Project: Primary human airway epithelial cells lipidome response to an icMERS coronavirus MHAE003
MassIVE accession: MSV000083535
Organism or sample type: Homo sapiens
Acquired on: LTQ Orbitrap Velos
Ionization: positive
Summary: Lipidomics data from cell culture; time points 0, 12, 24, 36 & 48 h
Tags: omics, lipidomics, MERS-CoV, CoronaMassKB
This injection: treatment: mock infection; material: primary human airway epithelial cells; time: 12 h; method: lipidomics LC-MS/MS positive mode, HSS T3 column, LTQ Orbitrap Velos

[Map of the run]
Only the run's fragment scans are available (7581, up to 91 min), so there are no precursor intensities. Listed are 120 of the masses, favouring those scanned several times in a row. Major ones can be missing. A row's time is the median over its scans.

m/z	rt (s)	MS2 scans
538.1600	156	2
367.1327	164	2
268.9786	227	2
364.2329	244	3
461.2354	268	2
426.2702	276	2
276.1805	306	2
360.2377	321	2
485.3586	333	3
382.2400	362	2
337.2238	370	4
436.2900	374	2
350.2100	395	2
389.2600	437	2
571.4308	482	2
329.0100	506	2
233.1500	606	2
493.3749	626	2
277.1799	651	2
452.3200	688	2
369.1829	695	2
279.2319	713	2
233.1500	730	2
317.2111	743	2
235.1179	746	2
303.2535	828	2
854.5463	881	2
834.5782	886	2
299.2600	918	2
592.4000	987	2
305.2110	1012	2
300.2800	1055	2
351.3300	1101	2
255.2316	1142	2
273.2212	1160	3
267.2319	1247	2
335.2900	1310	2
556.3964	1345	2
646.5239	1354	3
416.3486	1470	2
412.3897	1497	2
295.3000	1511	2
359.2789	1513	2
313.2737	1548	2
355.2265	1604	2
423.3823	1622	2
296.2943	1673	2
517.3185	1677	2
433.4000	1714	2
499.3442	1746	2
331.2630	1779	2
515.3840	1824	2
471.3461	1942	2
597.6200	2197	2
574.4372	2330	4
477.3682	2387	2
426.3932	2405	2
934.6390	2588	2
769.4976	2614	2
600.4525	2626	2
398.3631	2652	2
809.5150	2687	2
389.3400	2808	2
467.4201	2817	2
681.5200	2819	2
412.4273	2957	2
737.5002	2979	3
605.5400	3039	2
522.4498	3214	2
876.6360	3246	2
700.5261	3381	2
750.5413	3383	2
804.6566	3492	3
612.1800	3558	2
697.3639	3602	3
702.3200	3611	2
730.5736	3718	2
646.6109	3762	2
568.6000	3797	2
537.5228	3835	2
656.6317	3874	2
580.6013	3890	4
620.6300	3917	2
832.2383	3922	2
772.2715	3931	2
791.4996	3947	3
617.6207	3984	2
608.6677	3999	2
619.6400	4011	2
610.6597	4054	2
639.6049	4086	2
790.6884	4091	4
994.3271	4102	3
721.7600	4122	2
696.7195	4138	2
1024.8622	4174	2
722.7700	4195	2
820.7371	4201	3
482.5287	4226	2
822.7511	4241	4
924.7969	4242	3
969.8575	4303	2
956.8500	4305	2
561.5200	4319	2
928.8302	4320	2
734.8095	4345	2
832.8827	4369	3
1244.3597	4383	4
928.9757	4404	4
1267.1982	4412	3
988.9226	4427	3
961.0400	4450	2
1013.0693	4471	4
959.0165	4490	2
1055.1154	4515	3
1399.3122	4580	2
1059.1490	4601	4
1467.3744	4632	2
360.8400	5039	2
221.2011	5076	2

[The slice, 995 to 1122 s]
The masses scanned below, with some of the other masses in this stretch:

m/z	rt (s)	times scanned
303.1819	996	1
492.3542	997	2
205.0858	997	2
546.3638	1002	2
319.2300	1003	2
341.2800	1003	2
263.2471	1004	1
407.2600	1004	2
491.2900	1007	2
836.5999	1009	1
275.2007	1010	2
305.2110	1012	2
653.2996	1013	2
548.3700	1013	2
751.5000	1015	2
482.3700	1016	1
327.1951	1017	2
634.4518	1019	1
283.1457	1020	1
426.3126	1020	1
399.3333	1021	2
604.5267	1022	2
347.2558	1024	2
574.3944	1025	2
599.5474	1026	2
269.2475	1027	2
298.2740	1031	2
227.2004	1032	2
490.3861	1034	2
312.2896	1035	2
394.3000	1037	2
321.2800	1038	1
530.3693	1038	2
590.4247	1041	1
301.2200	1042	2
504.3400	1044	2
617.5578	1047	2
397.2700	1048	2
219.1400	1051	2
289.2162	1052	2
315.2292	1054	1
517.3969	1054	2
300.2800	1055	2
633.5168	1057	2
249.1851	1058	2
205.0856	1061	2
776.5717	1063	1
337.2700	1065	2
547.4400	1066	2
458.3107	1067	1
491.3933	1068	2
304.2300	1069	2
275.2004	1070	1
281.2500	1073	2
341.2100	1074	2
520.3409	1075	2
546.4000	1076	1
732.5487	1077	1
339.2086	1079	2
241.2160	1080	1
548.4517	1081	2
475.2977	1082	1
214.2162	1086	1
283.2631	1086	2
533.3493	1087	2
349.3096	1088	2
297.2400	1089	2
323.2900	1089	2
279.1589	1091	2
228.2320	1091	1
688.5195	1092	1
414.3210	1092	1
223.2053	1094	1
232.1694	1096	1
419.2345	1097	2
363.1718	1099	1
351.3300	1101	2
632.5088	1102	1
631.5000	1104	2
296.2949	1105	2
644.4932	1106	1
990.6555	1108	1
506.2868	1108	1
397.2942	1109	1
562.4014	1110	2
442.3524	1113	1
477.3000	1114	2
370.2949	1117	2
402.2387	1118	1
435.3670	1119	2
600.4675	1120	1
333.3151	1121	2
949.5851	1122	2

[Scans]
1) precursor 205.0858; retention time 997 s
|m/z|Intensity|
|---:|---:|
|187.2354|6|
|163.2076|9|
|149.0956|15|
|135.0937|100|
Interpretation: Composition C12H13O3+; not identified further. A better scan would help confirm this. Much of the strong signal is not assigned to this ion.

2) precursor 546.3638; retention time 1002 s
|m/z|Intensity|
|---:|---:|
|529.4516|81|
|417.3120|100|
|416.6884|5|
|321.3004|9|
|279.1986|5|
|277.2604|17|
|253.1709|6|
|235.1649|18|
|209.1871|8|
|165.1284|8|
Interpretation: Composition C28H52NO9+; not identified further. A better scan would help confirm this. Much of the strong signal is not assigned to this ion.

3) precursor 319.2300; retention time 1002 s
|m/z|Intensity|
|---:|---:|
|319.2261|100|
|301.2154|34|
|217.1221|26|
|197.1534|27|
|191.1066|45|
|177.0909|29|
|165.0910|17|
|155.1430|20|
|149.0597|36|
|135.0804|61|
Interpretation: Not annotated.

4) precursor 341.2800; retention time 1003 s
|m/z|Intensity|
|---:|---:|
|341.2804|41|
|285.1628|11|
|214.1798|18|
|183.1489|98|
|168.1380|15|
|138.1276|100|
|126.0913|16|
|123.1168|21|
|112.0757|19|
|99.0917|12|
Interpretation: Tentative composition C19H37N2O3+.
Peaks:
  341.2804 = precursor
  214.1798 = C12H24NO2+ (C7H13NO lost)
  183.1489 = C10H19N2O+ (C9H18O2 lost)
  168.1380 = C10H18NO+ (C9H19NO2 lost)
  138.1276 = C9H16N+
  126.0913 = C7H12NO+
  123.1168 = C9H15+
  112.0757 = C6H10NO+
  99.0917 = C5H11N2+

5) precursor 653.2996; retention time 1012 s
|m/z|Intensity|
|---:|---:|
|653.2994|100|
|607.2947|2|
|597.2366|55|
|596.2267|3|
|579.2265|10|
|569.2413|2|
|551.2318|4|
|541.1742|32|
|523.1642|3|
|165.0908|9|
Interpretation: Neutral losses: C4H8 to 597.2366. Tentative formulas, best first: C29H49O16+, score 0.85. If right, neutral C29H48O16, [M+H]+. Assuming C29H49O16+: fragments: 597.2366 C25H41O16+, 579.2265 C25H39O15+, 569.2413 C24H41O15+, 551.2318 C24H39O14+, 541.1742 C21H33O16+, 523.1642 C21H31O15+, 165.0908 C10H13O2+.

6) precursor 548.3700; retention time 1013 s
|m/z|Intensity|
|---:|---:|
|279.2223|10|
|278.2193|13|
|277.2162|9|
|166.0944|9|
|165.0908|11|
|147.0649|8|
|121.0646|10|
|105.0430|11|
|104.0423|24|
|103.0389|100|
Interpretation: Tentative composition C28H55NO7P+. A better scan would help confirm this.
Peaks:
  277.2162 = C18H29O2+
  165.0908 = C10H13O2+
  147.0649 = C6H11O4+
  121.0646 = C8H9O+
  103.0389 = C4H7O3+

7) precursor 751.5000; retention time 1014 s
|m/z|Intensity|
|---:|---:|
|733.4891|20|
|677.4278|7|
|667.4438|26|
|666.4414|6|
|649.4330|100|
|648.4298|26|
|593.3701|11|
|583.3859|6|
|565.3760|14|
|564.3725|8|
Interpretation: Neutral losses: H2O to 733.4891. Tentative formulas, best first: C41H72N2O8P+, score 0.44.

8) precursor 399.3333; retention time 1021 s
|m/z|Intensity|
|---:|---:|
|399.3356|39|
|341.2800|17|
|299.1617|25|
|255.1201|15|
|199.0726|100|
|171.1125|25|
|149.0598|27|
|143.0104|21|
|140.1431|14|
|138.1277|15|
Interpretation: Low-mass fragments fit 140.1431 C9H18N+, 138.1277 C9H16N+.

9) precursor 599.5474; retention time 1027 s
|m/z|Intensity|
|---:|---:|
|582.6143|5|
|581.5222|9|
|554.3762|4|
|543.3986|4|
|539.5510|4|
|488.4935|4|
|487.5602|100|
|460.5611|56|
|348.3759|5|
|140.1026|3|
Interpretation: Composition C35H67N8+; not identified further. A better scan would help confirm this. Much of the strong signal is not assigned to this ion.

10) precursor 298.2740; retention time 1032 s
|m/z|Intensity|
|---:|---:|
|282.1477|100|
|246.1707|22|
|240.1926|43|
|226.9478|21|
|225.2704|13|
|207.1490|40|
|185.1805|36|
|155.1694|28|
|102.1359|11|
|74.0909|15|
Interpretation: Composition C18H36NO2+; not identified further. Much of the strong signal is not assigned to this ion.

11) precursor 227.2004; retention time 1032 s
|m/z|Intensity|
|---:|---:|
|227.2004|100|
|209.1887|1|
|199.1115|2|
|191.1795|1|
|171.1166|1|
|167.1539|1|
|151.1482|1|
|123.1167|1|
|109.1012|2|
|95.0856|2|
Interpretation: Likely formula C14H26O2 ([M+H]+, ion C14H27O2+).
Peaks:
  227.2004 = precursor
  209.1887 = C14H25O+ (H2O lost)
  191.1795 = C14H23+ (2 H2O lost)
  151.1482 = C11H19+ (C3H8O2 lost)
  123.1167 = C9H15+ (C5H12O2 lost)
  109.1012 = C8H13+ (C6H14O2 lost)
  95.0856 = C7H11+ (C7H16O2 lost)

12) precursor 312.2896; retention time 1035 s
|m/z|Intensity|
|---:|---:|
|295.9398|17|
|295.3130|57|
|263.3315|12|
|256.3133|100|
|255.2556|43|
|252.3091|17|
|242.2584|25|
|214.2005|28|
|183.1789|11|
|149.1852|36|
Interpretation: Composition C19H38NO2+; not identified further. Much of the strong signal is not assigned to this ion.

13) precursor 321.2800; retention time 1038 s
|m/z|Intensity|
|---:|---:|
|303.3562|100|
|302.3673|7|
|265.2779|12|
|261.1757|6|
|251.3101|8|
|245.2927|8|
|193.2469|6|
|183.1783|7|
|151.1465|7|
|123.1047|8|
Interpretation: Tentative composition C21H37O2+. A better scan would help confirm this. Much of the strong signal is not assigned to this ion.

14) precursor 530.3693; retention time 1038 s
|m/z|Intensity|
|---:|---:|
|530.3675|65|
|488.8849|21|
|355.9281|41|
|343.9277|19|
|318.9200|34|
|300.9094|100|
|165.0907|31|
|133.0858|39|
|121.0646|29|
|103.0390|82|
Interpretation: Tentative composition C28H52NO8+. Much of the strong signal is not assigned to this ion.

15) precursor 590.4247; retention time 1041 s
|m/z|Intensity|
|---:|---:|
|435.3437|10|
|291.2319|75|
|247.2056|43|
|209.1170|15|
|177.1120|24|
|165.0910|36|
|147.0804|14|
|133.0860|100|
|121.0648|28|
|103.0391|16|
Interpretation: Tentatively CCCCCCCCCc1ccc(OCCOCCOCCOCCOCCOCCOCCOCCO)cc1 or a related isomer (C31H56O9, [M+NH4]+).
Peaks:
  291.2319 = C19H31O2+
  247.2056 = C17H27O+
  209.1170 = C12H17O3+
  165.0910 = C10H13O2+
  147.0804 = C10H11O+
  121.0648 = C8H9O+
  103.0391 = C4H7O3+
Ranked candidates for C31H56O9 [M+NH4]+:
  CCCCCCCCCc1ccc(OCCOCCOCCOCCOCCOCCOCCOCCO)cc1 0.26
  CCCCCCC(C)(C)c1ccc(OCCOCCOCCOCCOCCOCCOCCOCCO)cc1 0.11
  other 0.63

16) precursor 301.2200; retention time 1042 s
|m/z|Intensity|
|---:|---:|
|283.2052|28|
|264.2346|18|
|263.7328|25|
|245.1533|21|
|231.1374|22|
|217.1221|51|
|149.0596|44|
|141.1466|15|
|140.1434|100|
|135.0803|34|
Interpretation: No annotation.

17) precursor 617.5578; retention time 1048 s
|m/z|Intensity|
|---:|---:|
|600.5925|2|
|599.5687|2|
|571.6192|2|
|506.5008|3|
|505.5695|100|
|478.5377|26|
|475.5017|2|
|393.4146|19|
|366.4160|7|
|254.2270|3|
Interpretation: Reads as inorganic or metal-containing ion. A better scan would help confirm this.

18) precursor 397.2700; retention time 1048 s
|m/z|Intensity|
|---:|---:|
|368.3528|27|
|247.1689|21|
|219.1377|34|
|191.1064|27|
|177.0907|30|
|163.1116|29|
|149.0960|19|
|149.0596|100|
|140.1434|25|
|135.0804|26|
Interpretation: Low-mass fragments fit 140.1434 C9H18N+.

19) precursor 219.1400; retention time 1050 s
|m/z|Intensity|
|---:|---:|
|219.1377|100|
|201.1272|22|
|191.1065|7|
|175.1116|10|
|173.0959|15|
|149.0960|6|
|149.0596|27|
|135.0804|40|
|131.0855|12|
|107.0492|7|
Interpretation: Likely formula C14H18O2 ([M+H]+, ion C14H19O2+).
Peaks:
  219.1377 = precursor
  201.1272 = C14H17O+ (H2O lost)
  191.1065 = C12H15O2+ (C2H4 lost)
  175.1116 = C12H15O+ (C2H4O lost)
  173.0959 = C12H13O+ (C2H6O lost)
  149.0960 = C10H13O+ (C4H6O lost)
  149.0596 = C9H9O2+ (C5H10 lost)
  135.0804 = C9H11O+ (C5H8O lost)
  131.0855 = C10H11+ (C4H8O2 lost)
  107.0492 = C7H7O+ (C7H12O lost)

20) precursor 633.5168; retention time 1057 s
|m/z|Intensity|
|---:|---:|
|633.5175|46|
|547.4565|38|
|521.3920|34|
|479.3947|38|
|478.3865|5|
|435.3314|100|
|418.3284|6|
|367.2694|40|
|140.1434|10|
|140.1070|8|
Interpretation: Reads as inorganic or metal-containing ion. A better scan would help confirm this.

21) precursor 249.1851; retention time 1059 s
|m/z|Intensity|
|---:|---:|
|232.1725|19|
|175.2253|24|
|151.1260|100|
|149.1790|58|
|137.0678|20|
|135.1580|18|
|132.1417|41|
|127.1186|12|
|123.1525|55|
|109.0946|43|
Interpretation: Tentative composition C16H25O2+. A better scan would help confirm this. Much of the strong signal is not assigned to this ion.

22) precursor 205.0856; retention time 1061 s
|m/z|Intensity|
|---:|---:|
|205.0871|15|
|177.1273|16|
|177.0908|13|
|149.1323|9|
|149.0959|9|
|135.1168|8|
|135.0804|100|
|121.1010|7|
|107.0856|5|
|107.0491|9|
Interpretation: Tentative composition C12H13O3+.
Peaks:
  205.0871 = precursor
  177.0908 = C11H13O2+ (CO lost)
  149.0959 = C10H13O+ (C2O2 lost)
  135.0804 = C9H11O+ (C3H2O2 lost)
  121.1010 = C9H13+ (C3O3 lost)
  107.0856 = C8H11+ (C4H2O3 lost)
  107.0491 = C7H7O+ (C5H6O2 lost)

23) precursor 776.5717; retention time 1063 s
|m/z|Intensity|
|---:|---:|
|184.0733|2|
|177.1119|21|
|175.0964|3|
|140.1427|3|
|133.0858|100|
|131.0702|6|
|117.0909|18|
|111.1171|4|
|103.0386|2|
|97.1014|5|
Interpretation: Tentatively CCCCCCCCCCCCOCCOCCOCCOCCOCCOCCOCCOCCOCCOCCOCCOCCOCCO or a related isomer (C38H78O14, [M+NH4]+). Class: Organooxygen compounds.
Peaks:
  177.1119 = C8H17O4+
  133.0858 = C6H13O3+
  131.0702 = C6H11O3+
  117.0909 = C6H13O2+
  97.1014 = C7H13+

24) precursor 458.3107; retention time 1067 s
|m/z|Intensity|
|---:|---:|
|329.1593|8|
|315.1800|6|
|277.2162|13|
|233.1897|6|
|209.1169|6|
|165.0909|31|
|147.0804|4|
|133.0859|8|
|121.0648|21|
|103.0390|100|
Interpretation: Likely formula C24H40O7 ([M+NH4]+, ion C24H44NO7+).
Peaks:
  329.1593 = C16H25O7+ (C8H19N lost)
  315.1800 = C16H27O6+ (C8H17NO lost)
  277.2162 = C18H29O2+ (C6H15NO5 lost)
  233.1897 = C16H25O+
  209.1169 = C12H17O3+
  165.0909 = C10H13O2+
  121.0648 = C8H9O+
  103.0390 = C4H7O3+
Ranked candidates for C24H40O7 [M+NH4]+:
  CCCCCC(C)(C)c1ccc(OCCOCCOCCOCCOCC(=O)O)cc1 0.20
  CC(C)(C)CC(C)(C)c1ccc(OCCOCCOCCOCCOCC(=O)O)cc1 (in silico) 0.16
  other 0.64

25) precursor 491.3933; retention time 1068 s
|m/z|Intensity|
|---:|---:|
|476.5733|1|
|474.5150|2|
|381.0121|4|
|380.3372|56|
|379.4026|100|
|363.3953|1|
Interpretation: Tentative formulas, best first: C28H51N4O3+, score 0.11.

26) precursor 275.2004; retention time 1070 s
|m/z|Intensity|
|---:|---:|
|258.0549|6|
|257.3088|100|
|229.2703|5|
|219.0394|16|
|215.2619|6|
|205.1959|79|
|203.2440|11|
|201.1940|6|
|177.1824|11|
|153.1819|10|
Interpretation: Tentative composition C18H27O2+. A better scan would help confirm this. Much of the strong signal is not assigned to this ion.

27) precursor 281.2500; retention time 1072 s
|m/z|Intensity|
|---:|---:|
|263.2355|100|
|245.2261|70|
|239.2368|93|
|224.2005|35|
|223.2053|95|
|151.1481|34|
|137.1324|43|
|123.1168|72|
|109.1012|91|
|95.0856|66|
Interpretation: Unassigned.

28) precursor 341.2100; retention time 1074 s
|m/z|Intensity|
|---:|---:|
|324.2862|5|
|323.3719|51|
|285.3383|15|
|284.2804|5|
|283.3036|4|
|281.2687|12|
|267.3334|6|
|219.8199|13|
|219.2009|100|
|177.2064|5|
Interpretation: Composition C22H29O3+; not identified further. A better scan would help confirm this. Much of the strong signal is not assigned to this ion.

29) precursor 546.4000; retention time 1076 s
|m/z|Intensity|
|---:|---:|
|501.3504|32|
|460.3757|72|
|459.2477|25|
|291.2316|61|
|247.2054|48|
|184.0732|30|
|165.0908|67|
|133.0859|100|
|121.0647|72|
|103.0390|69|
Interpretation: Low-mass fragments fit 103.0390 C4H7O3+. Tentative formulas, best first: C29H56NO8+, score 0.30.

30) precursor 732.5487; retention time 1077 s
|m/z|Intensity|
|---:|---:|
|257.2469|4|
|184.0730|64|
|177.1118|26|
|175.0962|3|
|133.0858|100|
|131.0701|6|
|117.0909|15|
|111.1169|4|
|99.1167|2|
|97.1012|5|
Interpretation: phosphatidylcholine; PC 32:1; C40H78NO8P; [M+H]+.
Peaks:
  184.0730 = C5H15NO4P+
  131.0701 = C6H11O3+
  117.0909 = C6H13O2+
  97.1012 = C7H13+

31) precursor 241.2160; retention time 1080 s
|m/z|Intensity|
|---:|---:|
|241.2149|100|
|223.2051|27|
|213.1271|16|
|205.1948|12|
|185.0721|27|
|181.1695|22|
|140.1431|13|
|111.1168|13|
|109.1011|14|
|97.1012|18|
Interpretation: Likely formula C15H28O2 ([M+H]+, ion C15H29O2+).
Peaks:
  241.2149 = precursor
  223.2051 = C15H27O+ (H2O lost)
  205.1948 = C15H25+ (2 H2O lost)
  111.1168 = C8H15+ (C7H14O2 lost)
  109.1011 = C8H13+ (C7H16O2 lost)
  97.1012 = C7H13+ (C8H16O2 lost)

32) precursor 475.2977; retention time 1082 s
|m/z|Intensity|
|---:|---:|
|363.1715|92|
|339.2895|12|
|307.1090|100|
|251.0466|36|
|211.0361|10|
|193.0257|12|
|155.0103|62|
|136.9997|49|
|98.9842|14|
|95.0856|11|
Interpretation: Tentative composition C28H44O4P+.
Peaks:
  363.1715 = C20H28O4P+ (C8H16 lost)
  307.1090 = C16H20O4P+ (C12H24 lost)
  251.0466 = C12H12O4P+
  136.9997 = C3H6O4P+
  98.9842 = H4O4P+
  95.0856 = C7H11+
Ranked candidates for C28H43O4P [M+H]+:
  CC(C)(C)CC(C)(C)c1ccc(OP(=O)(O)Oc2ccc(C(C)(C)CC(C)(C)C)cc2)cc1 0.14
  other 0.86

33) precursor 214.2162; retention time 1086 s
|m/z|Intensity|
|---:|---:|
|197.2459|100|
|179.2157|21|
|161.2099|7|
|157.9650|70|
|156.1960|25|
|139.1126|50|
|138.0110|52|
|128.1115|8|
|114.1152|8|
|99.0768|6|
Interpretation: Tentative composition C13H28NO+. A better scan would help confirm this. Much of the strong signal is not assigned to this ion.

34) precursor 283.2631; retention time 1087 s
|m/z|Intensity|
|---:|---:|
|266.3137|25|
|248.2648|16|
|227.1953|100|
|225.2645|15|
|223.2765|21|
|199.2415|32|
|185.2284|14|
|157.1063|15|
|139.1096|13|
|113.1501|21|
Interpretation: Composition C18H35O2+; not identified further. A better scan would help confirm this. Much of the strong signal is not assigned to this ion.

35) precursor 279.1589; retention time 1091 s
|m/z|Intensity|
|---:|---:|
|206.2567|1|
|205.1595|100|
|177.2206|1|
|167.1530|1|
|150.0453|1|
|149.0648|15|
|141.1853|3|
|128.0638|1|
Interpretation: Tentative composition C16H23O4+.
Peaks:
  205.1595 = C14H21O+ (C2H2O3 lost)

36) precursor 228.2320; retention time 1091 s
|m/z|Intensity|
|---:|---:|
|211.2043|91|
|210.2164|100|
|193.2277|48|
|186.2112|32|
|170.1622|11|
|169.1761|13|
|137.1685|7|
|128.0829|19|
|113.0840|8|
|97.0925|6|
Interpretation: Tentative composition C14H30NO+. Much of the strong signal is not assigned to this ion.

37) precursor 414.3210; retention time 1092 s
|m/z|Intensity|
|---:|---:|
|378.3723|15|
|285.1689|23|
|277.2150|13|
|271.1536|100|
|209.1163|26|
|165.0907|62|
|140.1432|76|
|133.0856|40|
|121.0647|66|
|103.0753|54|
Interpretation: Composition C23H44NO5+; not identified further.
Peaks:
  285.1689 = C15H25O5+ (C8H19N lost)
  271.1536 = C14H23O5+ (C9H21N lost)
  209.1163 = C12H17O3+
  165.0907 = C10H13O2+
  121.0647 = C8H9O+
  103.0753 = C5H11O2+

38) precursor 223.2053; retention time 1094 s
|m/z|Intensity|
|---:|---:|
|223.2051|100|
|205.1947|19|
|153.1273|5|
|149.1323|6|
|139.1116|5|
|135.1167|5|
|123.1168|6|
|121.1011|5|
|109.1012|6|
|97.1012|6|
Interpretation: Composition C15H27O+; not identified further.
Peaks:
  223.2051 = precursor
  205.1947 = C15H25+ (H2O lost)
  153.1273 = C10H17O+ (C5H10 lost)
  149.1323 = C11H17+ (C4H10O lost)
  139.1116 = C9H15O+ (C6H12 lost)
  135.1167 = C10H15+ (C5H12O lost)
  123.1168 = C9H15+ (C6H12O lost)
  121.1011 = C9H13+ (C6H14O lost)
  109.1012 = C8H13+ (C7H14O lost)
  97.1012 = C7H13+ (C8H14O lost)

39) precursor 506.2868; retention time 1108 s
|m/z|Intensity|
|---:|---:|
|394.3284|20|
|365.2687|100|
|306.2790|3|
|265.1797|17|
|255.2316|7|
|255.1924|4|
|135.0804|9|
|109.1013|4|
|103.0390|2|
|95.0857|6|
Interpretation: Composition C24H45NO8P+; not identified further. Class: Glycerophospholipids.
Peaks:
  365.2687 = C22H37O4+ (C2H8NO4P lost)
  265.1797 = C16H25O3+
  255.2316 = C16H31O2+
  135.0804 = C9H11O+
  95.0857 = C7H11+

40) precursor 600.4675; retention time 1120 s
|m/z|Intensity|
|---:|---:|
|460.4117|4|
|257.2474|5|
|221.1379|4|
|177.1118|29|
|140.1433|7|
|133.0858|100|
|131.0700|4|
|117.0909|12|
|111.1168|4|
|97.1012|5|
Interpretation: Composition C30H66NO10+; not identified further. Class: Organooxygen compounds.
Peaks:
  257.2474 = C16H33O2+
  221.1379 = C10H21O5+
  177.1118 = C8H17O4+
  133.0858 = C6H13O3+
  117.0909 = C6H13O2+
  111.1168 = C8H15+
  97.1012 = C7H13+

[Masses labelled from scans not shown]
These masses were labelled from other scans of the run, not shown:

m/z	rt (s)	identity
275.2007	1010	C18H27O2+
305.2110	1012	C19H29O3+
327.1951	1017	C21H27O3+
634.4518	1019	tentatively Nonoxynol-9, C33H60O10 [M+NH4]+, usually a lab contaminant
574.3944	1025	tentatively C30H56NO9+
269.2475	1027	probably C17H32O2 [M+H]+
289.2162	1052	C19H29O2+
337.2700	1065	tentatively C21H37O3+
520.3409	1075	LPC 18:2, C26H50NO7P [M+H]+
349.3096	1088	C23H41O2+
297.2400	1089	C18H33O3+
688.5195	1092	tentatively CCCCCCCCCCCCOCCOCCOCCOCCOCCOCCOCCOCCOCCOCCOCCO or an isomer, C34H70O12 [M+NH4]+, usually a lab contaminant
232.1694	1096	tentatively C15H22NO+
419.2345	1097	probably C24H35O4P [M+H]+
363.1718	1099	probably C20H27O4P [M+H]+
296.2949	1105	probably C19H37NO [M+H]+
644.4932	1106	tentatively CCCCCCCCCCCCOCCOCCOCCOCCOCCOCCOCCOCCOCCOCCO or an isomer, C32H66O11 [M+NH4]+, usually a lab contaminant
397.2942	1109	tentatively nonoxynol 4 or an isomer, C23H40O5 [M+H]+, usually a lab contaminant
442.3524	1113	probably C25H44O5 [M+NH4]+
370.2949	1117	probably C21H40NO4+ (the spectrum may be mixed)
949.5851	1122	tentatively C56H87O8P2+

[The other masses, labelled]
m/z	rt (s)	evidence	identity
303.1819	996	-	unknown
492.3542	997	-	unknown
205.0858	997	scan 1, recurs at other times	probably C12H13O3+ (the spectrum may be mixed) (perhaps background, or a peak's tail)
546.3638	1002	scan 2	probably C28H52NO9+ (the spectrum may be mixed)
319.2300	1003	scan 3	unknown
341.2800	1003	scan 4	tentatively C19H37N2O3+
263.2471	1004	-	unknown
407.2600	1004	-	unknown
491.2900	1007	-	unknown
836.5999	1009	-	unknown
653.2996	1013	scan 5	unknown
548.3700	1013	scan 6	tentatively C28H55NO7P+
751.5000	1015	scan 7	unknown
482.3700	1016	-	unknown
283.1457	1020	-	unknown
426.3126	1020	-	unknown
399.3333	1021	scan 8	unknown
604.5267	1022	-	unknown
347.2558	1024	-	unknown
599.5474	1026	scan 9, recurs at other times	probably C35H67N8+ (the spectrum may be mixed) (perhaps background, or a peak's tail)
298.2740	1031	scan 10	probably C18H36NO2+ (the spectrum may be mixed)
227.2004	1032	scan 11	probably C14H26O2 [M+H]+
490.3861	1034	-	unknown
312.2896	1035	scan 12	probably C19H38NO2+ (the spectrum may be mixed)
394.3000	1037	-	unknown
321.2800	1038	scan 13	tentatively C21H37O2+ (the spectrum may be mixed)
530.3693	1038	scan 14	tentatively C28H52NO8+ (the spectrum may be mixed)
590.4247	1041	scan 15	tentatively CCCCCCCCCc1ccc(OCCOCCOCCOCCOCCOCCOCCOCCO)cc1 or an isomer, C31H56O9 [M+NH4]+, usually a lab contaminant
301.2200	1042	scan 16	unknown
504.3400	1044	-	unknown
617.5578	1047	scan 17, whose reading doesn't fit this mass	unknown
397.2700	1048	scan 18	unknown
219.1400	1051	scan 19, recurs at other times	probably C14H18O2 [M+H]+ (perhaps background, or a peak's tail)
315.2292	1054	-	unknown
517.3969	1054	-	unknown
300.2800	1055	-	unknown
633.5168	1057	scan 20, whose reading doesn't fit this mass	unknown
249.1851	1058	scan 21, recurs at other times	tentatively C16H25O2+ (the spectrum may be mixed) (perhaps background, or a peak's tail)
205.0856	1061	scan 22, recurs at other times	tentatively C12H13O3+ (perhaps background, or a peak's tail)
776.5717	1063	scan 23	tentatively CCCCCCCCCCCCOCCOCCOCCOCCOCCOCCOCCOCCOCCOCCOCCOCCOCCO or an isomer, C38H78O14 [M+NH4]+, usually a lab contaminant
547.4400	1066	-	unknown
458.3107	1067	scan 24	probably C24H40O7 [M+NH4]+
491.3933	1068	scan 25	unknown
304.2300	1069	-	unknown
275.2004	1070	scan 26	tentatively C18H27O2+ (the spectrum may be mixed)
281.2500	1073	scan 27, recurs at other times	unknown (perhaps background, or a peak's tail)
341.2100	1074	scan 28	probably C22H29O3+ (the spectrum may be mixed)
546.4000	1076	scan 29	unknown
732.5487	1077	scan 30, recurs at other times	PC 32:1, C40H78NO8P [M+H]+ (perhaps background, or a peak's tail)
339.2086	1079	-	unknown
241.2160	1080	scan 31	probably C15H28O2 [M+H]+
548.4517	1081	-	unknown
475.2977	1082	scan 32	tentatively C28H44O4P+
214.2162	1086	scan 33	tentatively C13H28NO+ (the spectrum may be mixed)
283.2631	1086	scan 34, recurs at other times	probably C18H35O2+ (the spectrum may be mixed) (perhaps background, or a peak's tail)
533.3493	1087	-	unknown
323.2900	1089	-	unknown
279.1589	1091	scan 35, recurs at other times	tentatively C16H23O4+ (perhaps background, or a peak's tail)
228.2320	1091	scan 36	tentatively C14H30NO+ (the spectrum may be mixed)
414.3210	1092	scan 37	C23H44NO5+
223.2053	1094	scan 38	C15H27O+
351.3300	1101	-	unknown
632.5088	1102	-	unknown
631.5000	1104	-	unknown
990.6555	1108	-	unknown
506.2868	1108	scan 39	C24H45NO8P+
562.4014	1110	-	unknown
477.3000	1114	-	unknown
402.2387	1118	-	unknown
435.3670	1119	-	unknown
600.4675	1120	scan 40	C30H66NO10+
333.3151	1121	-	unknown